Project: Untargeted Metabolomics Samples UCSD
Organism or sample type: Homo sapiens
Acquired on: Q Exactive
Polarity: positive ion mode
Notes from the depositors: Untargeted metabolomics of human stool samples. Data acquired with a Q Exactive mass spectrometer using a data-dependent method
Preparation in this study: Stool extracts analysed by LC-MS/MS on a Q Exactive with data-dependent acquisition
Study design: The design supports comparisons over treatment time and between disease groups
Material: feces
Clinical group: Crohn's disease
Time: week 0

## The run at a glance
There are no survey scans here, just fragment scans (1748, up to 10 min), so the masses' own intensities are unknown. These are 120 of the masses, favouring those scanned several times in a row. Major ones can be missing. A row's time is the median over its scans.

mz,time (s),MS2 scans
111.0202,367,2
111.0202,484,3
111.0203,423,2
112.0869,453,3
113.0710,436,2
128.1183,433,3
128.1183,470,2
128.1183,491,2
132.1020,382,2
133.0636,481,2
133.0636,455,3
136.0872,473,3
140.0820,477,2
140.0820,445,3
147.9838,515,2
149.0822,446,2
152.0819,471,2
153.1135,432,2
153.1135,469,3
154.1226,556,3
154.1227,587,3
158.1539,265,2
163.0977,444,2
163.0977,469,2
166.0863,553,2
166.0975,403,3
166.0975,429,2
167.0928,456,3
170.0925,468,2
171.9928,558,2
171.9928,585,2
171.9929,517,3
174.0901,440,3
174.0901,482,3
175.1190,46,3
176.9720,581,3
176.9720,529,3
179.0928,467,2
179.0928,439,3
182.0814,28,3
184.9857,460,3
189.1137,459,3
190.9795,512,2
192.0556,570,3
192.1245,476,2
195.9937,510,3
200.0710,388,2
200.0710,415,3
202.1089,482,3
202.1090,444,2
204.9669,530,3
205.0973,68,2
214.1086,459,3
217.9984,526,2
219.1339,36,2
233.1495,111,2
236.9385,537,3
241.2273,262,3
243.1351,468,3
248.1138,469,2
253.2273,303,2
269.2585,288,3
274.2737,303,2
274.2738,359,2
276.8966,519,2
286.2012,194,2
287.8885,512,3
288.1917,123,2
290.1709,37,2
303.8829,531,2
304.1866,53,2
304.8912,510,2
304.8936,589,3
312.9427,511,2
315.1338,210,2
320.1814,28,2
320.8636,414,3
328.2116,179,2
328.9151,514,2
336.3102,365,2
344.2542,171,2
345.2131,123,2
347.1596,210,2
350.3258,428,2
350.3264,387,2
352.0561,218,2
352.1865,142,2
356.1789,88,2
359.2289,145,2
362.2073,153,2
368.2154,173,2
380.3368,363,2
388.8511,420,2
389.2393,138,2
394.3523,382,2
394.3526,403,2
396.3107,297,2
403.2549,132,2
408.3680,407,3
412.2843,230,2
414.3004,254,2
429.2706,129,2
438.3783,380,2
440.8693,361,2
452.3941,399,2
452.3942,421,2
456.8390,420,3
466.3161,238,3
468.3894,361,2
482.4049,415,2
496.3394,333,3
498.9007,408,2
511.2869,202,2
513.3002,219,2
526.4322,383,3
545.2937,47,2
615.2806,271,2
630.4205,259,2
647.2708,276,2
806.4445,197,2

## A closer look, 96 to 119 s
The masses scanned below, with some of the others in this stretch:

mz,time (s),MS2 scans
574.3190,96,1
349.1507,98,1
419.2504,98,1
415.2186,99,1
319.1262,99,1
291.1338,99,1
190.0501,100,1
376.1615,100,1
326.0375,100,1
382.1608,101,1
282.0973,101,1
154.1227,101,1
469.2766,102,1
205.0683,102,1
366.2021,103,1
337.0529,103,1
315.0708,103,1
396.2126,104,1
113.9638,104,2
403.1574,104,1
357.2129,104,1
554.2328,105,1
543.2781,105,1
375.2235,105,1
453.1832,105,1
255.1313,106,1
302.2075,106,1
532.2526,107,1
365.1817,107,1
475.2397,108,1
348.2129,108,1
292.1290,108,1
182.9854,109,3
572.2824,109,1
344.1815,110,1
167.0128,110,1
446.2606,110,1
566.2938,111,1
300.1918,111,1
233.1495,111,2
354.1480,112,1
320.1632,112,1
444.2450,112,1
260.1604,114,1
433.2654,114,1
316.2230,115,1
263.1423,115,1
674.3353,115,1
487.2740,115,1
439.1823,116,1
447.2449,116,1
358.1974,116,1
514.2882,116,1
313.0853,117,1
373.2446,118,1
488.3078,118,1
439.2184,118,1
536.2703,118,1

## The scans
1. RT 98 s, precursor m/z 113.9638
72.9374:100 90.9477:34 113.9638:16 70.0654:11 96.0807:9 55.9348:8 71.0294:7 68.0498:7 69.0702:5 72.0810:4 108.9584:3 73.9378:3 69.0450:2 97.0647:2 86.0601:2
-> Probably not a sample metabolite as such: iron adduct ion, FeC2H4NO+. Estimated probability 0.97.

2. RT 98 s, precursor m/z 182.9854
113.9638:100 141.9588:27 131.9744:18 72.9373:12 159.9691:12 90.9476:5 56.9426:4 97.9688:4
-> Reads as inorganic or metal-containing ion. Estimated probability 0.80.

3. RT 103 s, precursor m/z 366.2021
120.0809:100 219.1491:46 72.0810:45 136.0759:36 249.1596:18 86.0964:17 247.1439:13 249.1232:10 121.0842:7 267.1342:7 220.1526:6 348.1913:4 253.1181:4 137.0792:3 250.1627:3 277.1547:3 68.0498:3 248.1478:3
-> Ion C18H28N3O5+, likely [M+H]+ of C18H27N3O5; structure open. Estimated probability 0.99. Likely class: Polypeptides.
Assigned peaks:
72.0810 C4H10N+
86.0964 C5H12N+
120.0809 C8H10N+
136.0759 C8H10NO+
219.1491 C13H19N2O+
247.1439 C14H19N2O2+
249.1232 C13H17N2O3+
249.1596 C14H21N2O2+
253.1181 C12H17N2O4+
267.1342 C13H19N2O4+
348.1913 C18H26N3O4+

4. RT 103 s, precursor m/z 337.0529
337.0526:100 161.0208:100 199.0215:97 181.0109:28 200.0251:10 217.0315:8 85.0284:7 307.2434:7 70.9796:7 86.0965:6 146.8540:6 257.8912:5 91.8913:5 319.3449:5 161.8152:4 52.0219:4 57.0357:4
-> Ion C13H14NaO9+, likely [M+Na]+ of C13H14O9; structure open. Estimated probability 0.96.
Assigned peaks:
85.0284 C4H5O2+
161.0208 C7H6NaO3+
181.0109 C6H6NaO5+
199.0215 C6H8NaO6+
217.0315 C6H10NaO7+
337.0526 precursor
Candidates for C13H14O9 [M+Na]+, with the chance of each:
O=C(OC1OC(C(=O)O)C(O)C(O)C1O)c1ccc(O)cc1 0.06
O=C(O)c1ccc(OC2OC(C(=O)O)C(O)C(O)C2O)cc1 0.04
1-Salicylate glucuronide, O=C(O)c1ccccc1OC1OC(C(=O)O)C(O)C(O)C1O 0.04
O=C(OC1OC(C(=O)O)C(O)C(O)C1O)c1cccc(O)c1 0.03
none of these 0.83

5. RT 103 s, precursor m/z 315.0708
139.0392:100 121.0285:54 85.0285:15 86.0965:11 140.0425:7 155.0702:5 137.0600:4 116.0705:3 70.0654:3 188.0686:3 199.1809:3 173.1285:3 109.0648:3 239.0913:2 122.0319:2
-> Comes out with scan 4, and together they fit one molecule, C13H14O9, as [M+Na]+ there and [M+H]+ here. Going by this scan only: Mass differences fit C6H8O6 to 139.0392. Fragments with one fitting formula: 139.0392 C7H7O3+, 86.0965 C5H12N+, 85.0285 C4H5O2+. No confident formula. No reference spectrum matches.

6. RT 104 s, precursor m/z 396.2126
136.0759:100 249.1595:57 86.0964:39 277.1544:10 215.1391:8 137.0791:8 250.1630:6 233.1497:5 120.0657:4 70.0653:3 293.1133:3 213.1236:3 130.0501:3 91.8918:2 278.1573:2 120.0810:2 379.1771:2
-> [M+H]+ of C19H29N3O6; a weak lead is Tyr-Leu-Thr, CC(C)CC(NC(=O)C(N)Cc1ccc(O)cc1)C(=O)NC(C(=O)O)C(C)O or something close to it. Estimated probability 0.52.
Assigned peaks:
86.0964 C5H12N+
136.0759 C8H10NO+
215.1391 C10H19N2O3+
233.1497 C10H21N2O4+
249.1595 C14H21N2O2+
277.1544 C15H21N2O3+

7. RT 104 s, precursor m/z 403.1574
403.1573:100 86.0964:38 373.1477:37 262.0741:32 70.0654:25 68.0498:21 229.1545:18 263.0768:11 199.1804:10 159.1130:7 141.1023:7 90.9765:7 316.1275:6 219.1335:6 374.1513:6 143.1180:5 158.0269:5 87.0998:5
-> Mass differences fit CH2O to 373.1477. Fragments with one fitting formula: 159.1130 C7H15N2O2+, 143.1180 C7H15N2O+, 141.1023 C7H13N2O+, 86.0964 C5H12N+, 70.0654 C4H8N+, 68.0498 C4H6N+. No confident formula. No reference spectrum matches.

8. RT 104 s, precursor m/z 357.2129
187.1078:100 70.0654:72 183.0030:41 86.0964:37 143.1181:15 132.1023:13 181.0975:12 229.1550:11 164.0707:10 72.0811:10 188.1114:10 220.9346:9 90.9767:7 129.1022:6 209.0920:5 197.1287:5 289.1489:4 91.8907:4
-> Ion C16H29N4O5+, likely [M+H]+ of C16H28N4O5; structure open. Estimated probability 0.97.
Assigned peaks:
70.0654 C4H8N+
72.0811 C4H10N+
86.0964 C5H12N+
129.1022 C6H13N2O+
132.1023 C6H14NO2+
143.1181 C7H15N2O+
164.0707 C9H10NO2+
181.0975 C9H13N2O2+
187.1078 C8H15N2O3+
197.1287 C10H17N2O2+
209.0920 C10H13N2O3+
229.1550 C11H21N2O3+

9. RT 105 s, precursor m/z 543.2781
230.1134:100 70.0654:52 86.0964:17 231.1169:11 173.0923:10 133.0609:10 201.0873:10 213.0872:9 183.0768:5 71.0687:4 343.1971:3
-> Fragments with one fitting formula: 173.0923 C7H13N2O3+, 86.0964 C5H12N+, 70.0654 C4H8N+. No confident formula. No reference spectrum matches.

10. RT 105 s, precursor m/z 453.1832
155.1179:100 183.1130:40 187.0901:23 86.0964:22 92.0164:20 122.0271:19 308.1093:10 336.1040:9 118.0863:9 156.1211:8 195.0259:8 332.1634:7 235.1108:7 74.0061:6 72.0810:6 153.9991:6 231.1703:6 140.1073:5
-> Fragments with one fitting formula: 155.1179 C8H15N2O+, 118.0863 C5H12NO2+, 86.0964 C5H12N+, 72.0810 C4H10N+. No confident formula. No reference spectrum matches.

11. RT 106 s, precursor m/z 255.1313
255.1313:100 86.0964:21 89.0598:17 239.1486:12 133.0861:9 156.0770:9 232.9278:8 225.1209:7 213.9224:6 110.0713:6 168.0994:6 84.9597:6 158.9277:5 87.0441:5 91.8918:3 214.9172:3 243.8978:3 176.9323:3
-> Best ion formula, uncertain: C10H20N2NaO4+. This scan alone may not settle the call.

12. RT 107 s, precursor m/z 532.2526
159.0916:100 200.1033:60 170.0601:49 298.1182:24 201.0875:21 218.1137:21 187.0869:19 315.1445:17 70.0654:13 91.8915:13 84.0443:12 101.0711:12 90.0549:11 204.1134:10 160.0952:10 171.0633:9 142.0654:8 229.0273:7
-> Fragments with one fitting formula: 159.0916 C10H11N2+, 142.0654 C10H8N+, 101.0711 C4H9N2O+, 90.0549 C3H8NO2+, 84.0443 C4H6NO+, 70.0654 C4H8N+. No confident formula. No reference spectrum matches.

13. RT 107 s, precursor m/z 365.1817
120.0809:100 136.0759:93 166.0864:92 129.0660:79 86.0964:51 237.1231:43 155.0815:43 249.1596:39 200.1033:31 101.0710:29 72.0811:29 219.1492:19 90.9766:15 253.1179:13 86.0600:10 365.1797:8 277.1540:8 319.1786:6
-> Ion C17H25N4O5+, likely [M+H]+ of C17H24N4O5; structure open. Estimated probability 0.98. Likely class: Polypeptides.
Assigned peaks:
72.0811 C4H10N+
86.0600 C4H8NO+
86.0964 C5H12N+
101.0710 C4H9N2O+
120.0809 C8H10N+
129.0660 C5H9N2O2+
136.0759 C8H10NO+
155.0815 C7H11N2O2+
166.0864 C9H12NO2+
200.1033 C8H14N3O3+
219.1492 C13H19N2O+
237.1231 C12H17N2O3+
249.1596 C14H21N2O2+
253.1179 C12H17N2O4+
277.1540 C15H21N2O3+
365.1797 precursor

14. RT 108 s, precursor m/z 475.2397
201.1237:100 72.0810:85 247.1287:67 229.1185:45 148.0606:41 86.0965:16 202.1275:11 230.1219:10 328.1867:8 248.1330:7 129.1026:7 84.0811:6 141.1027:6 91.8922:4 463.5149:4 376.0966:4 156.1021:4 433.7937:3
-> Ion C20H35N4O9+, likely [M+H]+ of C20H34N4O9; structure open. Estimated probability 0.96.
Assigned peaks:
72.0810 C4H10N+
84.0811 C5H10N+
86.0965 C5H12N+
129.1026 C6H13N2O+
141.1027 C7H13N2O+
148.0606 C5H10NO4+
201.1237 C9H17N2O3+
229.1185 C10H17N2O4+
247.1287 C10H19N2O5+
328.1867 C15H26N3O5+
Candidates for C20H34N4O9 [M+H]+, with the chance of each:
CC(C)C(NC(=O)C(N)CCC(=O)O)C(=O)NC(C(=O)NC(CCC(=O)O)C(=O)O)C(C)C (in silico) 0.20
none of these 0.80

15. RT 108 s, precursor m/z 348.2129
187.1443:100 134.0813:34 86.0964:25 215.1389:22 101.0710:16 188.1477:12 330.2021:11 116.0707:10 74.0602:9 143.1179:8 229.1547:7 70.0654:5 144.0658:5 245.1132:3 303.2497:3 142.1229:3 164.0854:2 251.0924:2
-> Ion C15H30N3O6+, likely [M+H]+ of C15H29N3O6; structure open. Estimated probability 1.00.
Assigned peaks:
70.0654 C4H8N+
74.0602 C3H8NO+
86.0964 C5H12N+
101.0710 C4H9N2O+
116.0707 C5H10NO2+
134.0813 C5H12NO3+
143.1179 C7H15N2O+
144.0658 C6H10NO3+
187.1443 C9H19N2O2+
215.1389 C10H19N2O3+
229.1547 C11H21N2O3+
330.2021 C15H28N3O5+

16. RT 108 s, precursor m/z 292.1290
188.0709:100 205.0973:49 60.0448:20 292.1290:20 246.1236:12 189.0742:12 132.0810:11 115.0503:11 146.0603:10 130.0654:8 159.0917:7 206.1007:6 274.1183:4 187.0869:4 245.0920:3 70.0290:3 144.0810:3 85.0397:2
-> Likely NC(CO)C(=O)NC(Cc1c[nH]c2ccccc12)C(=O)O or a close isomer (C14H17N3O4, [M+H]+). Estimated probability 0.73. Likely class: Carboxylic acids and derivatives.
Assigned peaks:
60.0448 C2H6NO+
115.0503 C4H7N2O2+
130.0654 C9H8N+
132.0810 C9H10N+
146.0603 C9H8NO+
159.0917 C10H11N2+
188.0709 C11H10NO2+
205.0973 C11H13N2O2+
246.1236 C13H16N3O2+
274.1183 C14H16N3O3+
292.1290 precursor

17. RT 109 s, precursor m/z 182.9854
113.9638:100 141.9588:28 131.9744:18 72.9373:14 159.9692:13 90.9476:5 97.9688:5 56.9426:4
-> Reads as inorganic or metal-containing ion. Estimated probability 0.80.

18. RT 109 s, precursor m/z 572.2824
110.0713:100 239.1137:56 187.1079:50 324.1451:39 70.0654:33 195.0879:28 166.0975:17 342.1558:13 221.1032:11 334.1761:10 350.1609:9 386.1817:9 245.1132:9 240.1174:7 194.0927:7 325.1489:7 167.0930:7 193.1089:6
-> Ion C27H38N7O7+, likely [M+H]+ of C27H37N7O7; structure open. Estimated probability 0.99.
Assigned peaks:
70.0654 C4H8N+
110.0713 C5H8N3+
166.0975 C8H12N3O+
167.0930 C7H11N4O+
187.1079 C8H15N2O3+
193.1089 C9H13N4O+
194.0927 C9H12N3O2+
195.0879 C8H11N4O2+
221.1032 C10H13N4O2+
239.1137 C10H15N4O3+
245.1132 C10H17N2O5+
334.1761 C17H24N3O4+
386.1817 C19H24N5O4+
Candidates for C27H37N7O7 [M+H]+, with the chance of each:
CC(NC(=O)C1CCCN1C(=O)C(Cc1ccccc1)NC(=O)C(NC(=O)C(N)Cc1cnc[nH]1)C(C)O)C(=O)O (in silico) 0.21
none of these 0.79

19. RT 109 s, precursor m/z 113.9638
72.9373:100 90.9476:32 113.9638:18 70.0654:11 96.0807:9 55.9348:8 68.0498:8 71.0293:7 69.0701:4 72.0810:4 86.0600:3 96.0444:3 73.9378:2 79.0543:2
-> Probably not a sample metabolite as such: iron adduct ion, FeC2H4NO+. Estimated probability 0.97.

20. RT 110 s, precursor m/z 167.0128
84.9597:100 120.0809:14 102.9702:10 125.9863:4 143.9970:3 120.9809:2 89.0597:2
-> Probably not a sample metabolite as such: calcium adduct ion, CaC5H7N2O2+. Estimated probability 0.86.

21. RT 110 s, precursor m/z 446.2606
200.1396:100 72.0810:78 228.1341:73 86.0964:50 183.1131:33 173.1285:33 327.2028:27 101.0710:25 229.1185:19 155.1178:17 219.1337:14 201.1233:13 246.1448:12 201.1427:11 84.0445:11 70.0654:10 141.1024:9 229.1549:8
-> Best ion formula, uncertain: C19H36N5O7+. Estimated probability 0.80.
Assigned peaks:
70.0654 C4H8N+
72.0810 C4H10N+
84.0445 C4H6NO+
86.0964 C5H12N+
101.0710 C4H9N2O+
141.1024 C7H13N2O+
155.1178 C8H15N2O+
173.1285 C8H17N2O2+
183.1131 C9H15N2O2+
200.1396 C9H18N3O2+
201.1233 C9H17N2O3+
219.1337 C9H19N2O4+
228.1341 C10H18N3O3+
229.1185 C10H17N2O4+
229.1549 C11H21N2O3+
246.1448 C10H20N3O4+
327.2028 C15H27N4O4+

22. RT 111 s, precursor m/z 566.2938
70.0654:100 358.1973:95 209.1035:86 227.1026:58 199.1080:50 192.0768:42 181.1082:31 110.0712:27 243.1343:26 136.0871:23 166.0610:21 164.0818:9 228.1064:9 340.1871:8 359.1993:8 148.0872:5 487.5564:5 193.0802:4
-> Fragments with one fitting formula: 148.0872 C8H10N3+, 136.0871 C7H10N3+, 110.0712 C5H8N3+, 70.0654 C4H8N+. No confident formula. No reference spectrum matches.

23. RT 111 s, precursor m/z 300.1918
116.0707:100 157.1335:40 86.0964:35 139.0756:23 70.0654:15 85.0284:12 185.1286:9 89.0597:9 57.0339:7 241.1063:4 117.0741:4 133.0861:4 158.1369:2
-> Ion C14H26N3O4+, likely [M+H]+ of C14H25N3O4; structure open. Estimated probability 0.97.
Assigned peaks:
57.0339 C3H5O+
70.0654 C4H8N+
85.0284 C4H5O2+
86.0964 C5H12N+
116.0707 C5H10NO2+
139.0756 C8H11O2+
157.1335 C8H17N2O+
185.1286 C9H17N2O2+
Candidates for C14H25N3O4 [M+H]+, with the chance of each:
Ala-Ile-Pro, CCC(C)C(NC(=O)C(C)N)C(=O)N1CCCC1C(=O)O 0.11
Ala-Leu-Pro, CC(C)CC(NC(=O)C(C)N)C(=O)N1CCCC1C(=O)O 0.09
none of these 0.80

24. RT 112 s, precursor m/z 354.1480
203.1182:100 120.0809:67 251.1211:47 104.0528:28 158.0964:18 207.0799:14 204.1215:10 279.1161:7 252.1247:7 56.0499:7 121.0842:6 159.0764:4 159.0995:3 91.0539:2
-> Likely Phe-Met-Gly, CSCCC(NC(=O)C(N)Cc1ccccc1)C(=O)NCC(=O)O or a close isomer (C16H23N3O4S, [M+H]+). Estimated probability 0.71.
Assigned peaks:
56.0499 C3H6N+
104.0528 C4H10NS+
120.0809 C8H10N+
158.0964 C11H12N+
159.0764 C6H11N2O3+
203.1182 C12H15N2O+
251.1211 C13H19N2OS+
279.1161 C14H19N2O2S+

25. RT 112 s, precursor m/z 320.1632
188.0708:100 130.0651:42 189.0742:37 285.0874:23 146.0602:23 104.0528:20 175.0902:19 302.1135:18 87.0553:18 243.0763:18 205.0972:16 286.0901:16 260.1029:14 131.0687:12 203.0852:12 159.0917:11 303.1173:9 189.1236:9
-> Fragments with one fitting formula: 159.0917 C10H11N2+, 130.0651 C9H8N+, 87.0553 C3H7N2O+. No confident formula. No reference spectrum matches.

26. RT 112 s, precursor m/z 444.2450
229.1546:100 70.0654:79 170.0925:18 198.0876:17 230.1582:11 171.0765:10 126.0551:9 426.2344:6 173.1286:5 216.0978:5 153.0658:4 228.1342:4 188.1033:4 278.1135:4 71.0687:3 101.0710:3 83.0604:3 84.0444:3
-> Ion C19H34N5O7+, likely [M+H]+ of C19H33N5O7; structure open. Estimated probability 0.97. Likely class: Polypeptides.
Assigned peaks:
70.0654 C4H8N+
126.0551 C6H8NO2+
153.0658 C7H9N2O2+
170.0925 C7H12N3O2+
171.0765 C7H11N2O3+
173.1286 C8H17N2O2+
198.0876 C8H12N3O3+
216.0978 C8H14N3O4+
228.1342 C10H18N3O3+
229.1546 C11H21N2O3+
426.2344 C19H32N5O6+

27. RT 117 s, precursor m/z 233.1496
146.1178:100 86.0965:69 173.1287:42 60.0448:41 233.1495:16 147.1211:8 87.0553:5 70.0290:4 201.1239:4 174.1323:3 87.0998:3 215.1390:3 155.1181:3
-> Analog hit: Ser-Ile | CCC(C)C(NC(=O)C(N)CO)C(=O)O | [M+H]+ | delta +14.0157 | +CH2. 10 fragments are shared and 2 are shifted. That gives C10H20N2O4 ([M+H]+). Reads as one more CH2 (methylated form or homolog). The formula is firmer than the structure.
Assigned peaks:
60.0448 C2H6NO+
86.0965 C5H12N+
87.0553 C3H7N2O+
146.1178 C7H16NO2+
155.1181 C8H15N2O+
173.1287 C8H17N2O2+
201.1239 C9H17N2O3+
215.1390 C10H19N2O3+
233.1495 precursor

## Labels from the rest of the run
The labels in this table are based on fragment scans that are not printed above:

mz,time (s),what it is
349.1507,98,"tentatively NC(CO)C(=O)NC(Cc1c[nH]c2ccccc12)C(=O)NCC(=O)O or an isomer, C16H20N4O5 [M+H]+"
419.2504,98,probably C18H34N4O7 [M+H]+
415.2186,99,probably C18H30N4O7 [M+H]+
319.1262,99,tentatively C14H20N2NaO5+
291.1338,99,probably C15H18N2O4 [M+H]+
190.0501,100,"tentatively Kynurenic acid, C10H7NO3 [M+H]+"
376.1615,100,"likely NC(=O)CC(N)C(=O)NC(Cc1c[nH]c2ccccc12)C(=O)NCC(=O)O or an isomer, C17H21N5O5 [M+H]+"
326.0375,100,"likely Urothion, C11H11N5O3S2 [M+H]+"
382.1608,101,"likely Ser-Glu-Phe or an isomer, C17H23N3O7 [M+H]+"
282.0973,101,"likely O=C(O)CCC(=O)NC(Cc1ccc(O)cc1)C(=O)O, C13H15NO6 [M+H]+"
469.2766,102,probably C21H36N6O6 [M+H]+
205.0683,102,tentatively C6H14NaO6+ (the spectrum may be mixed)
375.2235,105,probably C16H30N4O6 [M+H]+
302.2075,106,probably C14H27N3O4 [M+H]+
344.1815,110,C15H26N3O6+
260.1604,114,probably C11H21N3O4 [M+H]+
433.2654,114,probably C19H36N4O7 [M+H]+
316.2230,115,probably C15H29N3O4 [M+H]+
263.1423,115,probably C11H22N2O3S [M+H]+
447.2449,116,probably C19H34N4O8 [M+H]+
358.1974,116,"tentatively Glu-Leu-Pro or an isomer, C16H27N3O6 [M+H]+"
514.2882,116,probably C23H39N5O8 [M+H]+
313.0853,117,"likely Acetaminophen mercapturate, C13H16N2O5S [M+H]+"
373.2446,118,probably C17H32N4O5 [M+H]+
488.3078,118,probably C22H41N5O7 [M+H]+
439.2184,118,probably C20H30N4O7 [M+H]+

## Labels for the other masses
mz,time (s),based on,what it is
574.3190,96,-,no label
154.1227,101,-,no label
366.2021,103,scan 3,probably C18H27N3O5 [M+H]+
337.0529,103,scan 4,probably C13H14O9 [M+Na]+
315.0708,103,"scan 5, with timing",probably [M+H]+ of the molecule that gives 337.0529 (C13H14O9)
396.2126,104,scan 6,"tentatively Tyr-Leu-Thr or an isomer, C19H29N3O6 [M+H]+"
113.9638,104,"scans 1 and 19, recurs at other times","probably an iron adduct ion (perhaps background, or a peak's tail)"
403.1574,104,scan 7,no label
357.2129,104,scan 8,probably C16H28N4O5 [M+H]+
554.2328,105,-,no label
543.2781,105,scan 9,no label
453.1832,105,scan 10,no label
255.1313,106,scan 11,tentatively C10H20N2NaO4+
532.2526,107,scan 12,no label
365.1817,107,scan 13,probably C17H24N4O5 [M+H]+
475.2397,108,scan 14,probably C20H34N4O9 [M+H]+
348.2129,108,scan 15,probably C15H29N3O6 [M+H]+
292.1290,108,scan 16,"likely NC(CO)C(=O)NC(Cc1c[nH]c2ccccc12)C(=O)O or an isomer, C14H17N3O4 [M+H]+"
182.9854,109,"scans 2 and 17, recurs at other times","probably an inorganic or metal-containing ion (perhaps background, or a peak's tail)"
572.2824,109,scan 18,probably C27H37N7O7 [M+H]+
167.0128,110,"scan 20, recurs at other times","probably a calcium adduct ion (perhaps background, or a peak's tail)"
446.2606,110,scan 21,tentatively C19H36N5O7+
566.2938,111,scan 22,no label
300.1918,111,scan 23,probably C14H25N3O4 [M+H]+
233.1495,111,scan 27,probably C10H20N2O4 [M+H]+
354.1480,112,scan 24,"likely Phe-Met-Gly or an isomer, C16H23N3O4S [M+H]+"
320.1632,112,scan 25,no label
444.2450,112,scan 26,probably C19H33N5O7 [M+H]+
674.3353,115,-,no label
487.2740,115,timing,probably [2M+Na]+ of the molecule that gives 233.1495 (C10H20N2O4)
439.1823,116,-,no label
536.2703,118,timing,probably [M+Na]+ of the molecule that gives 514.2882 (C23H39N5O8)

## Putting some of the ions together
- At 103 s, 2 masses probably come from one molecule, C13H14O9: 337.0529 [M+Na]+ and 315.0708 [M+H]+.
- At 111 s, 2 masses probably come from one molecule, C10H20N2O4: 233.1495 [M+H]+ and 487.2740 [2M+Na]+.
- At 116 s, 2 masses probably come from one molecule, C23H39N5O8: 514.2882 [M+H]+ and 536.2703 [M+Na]+.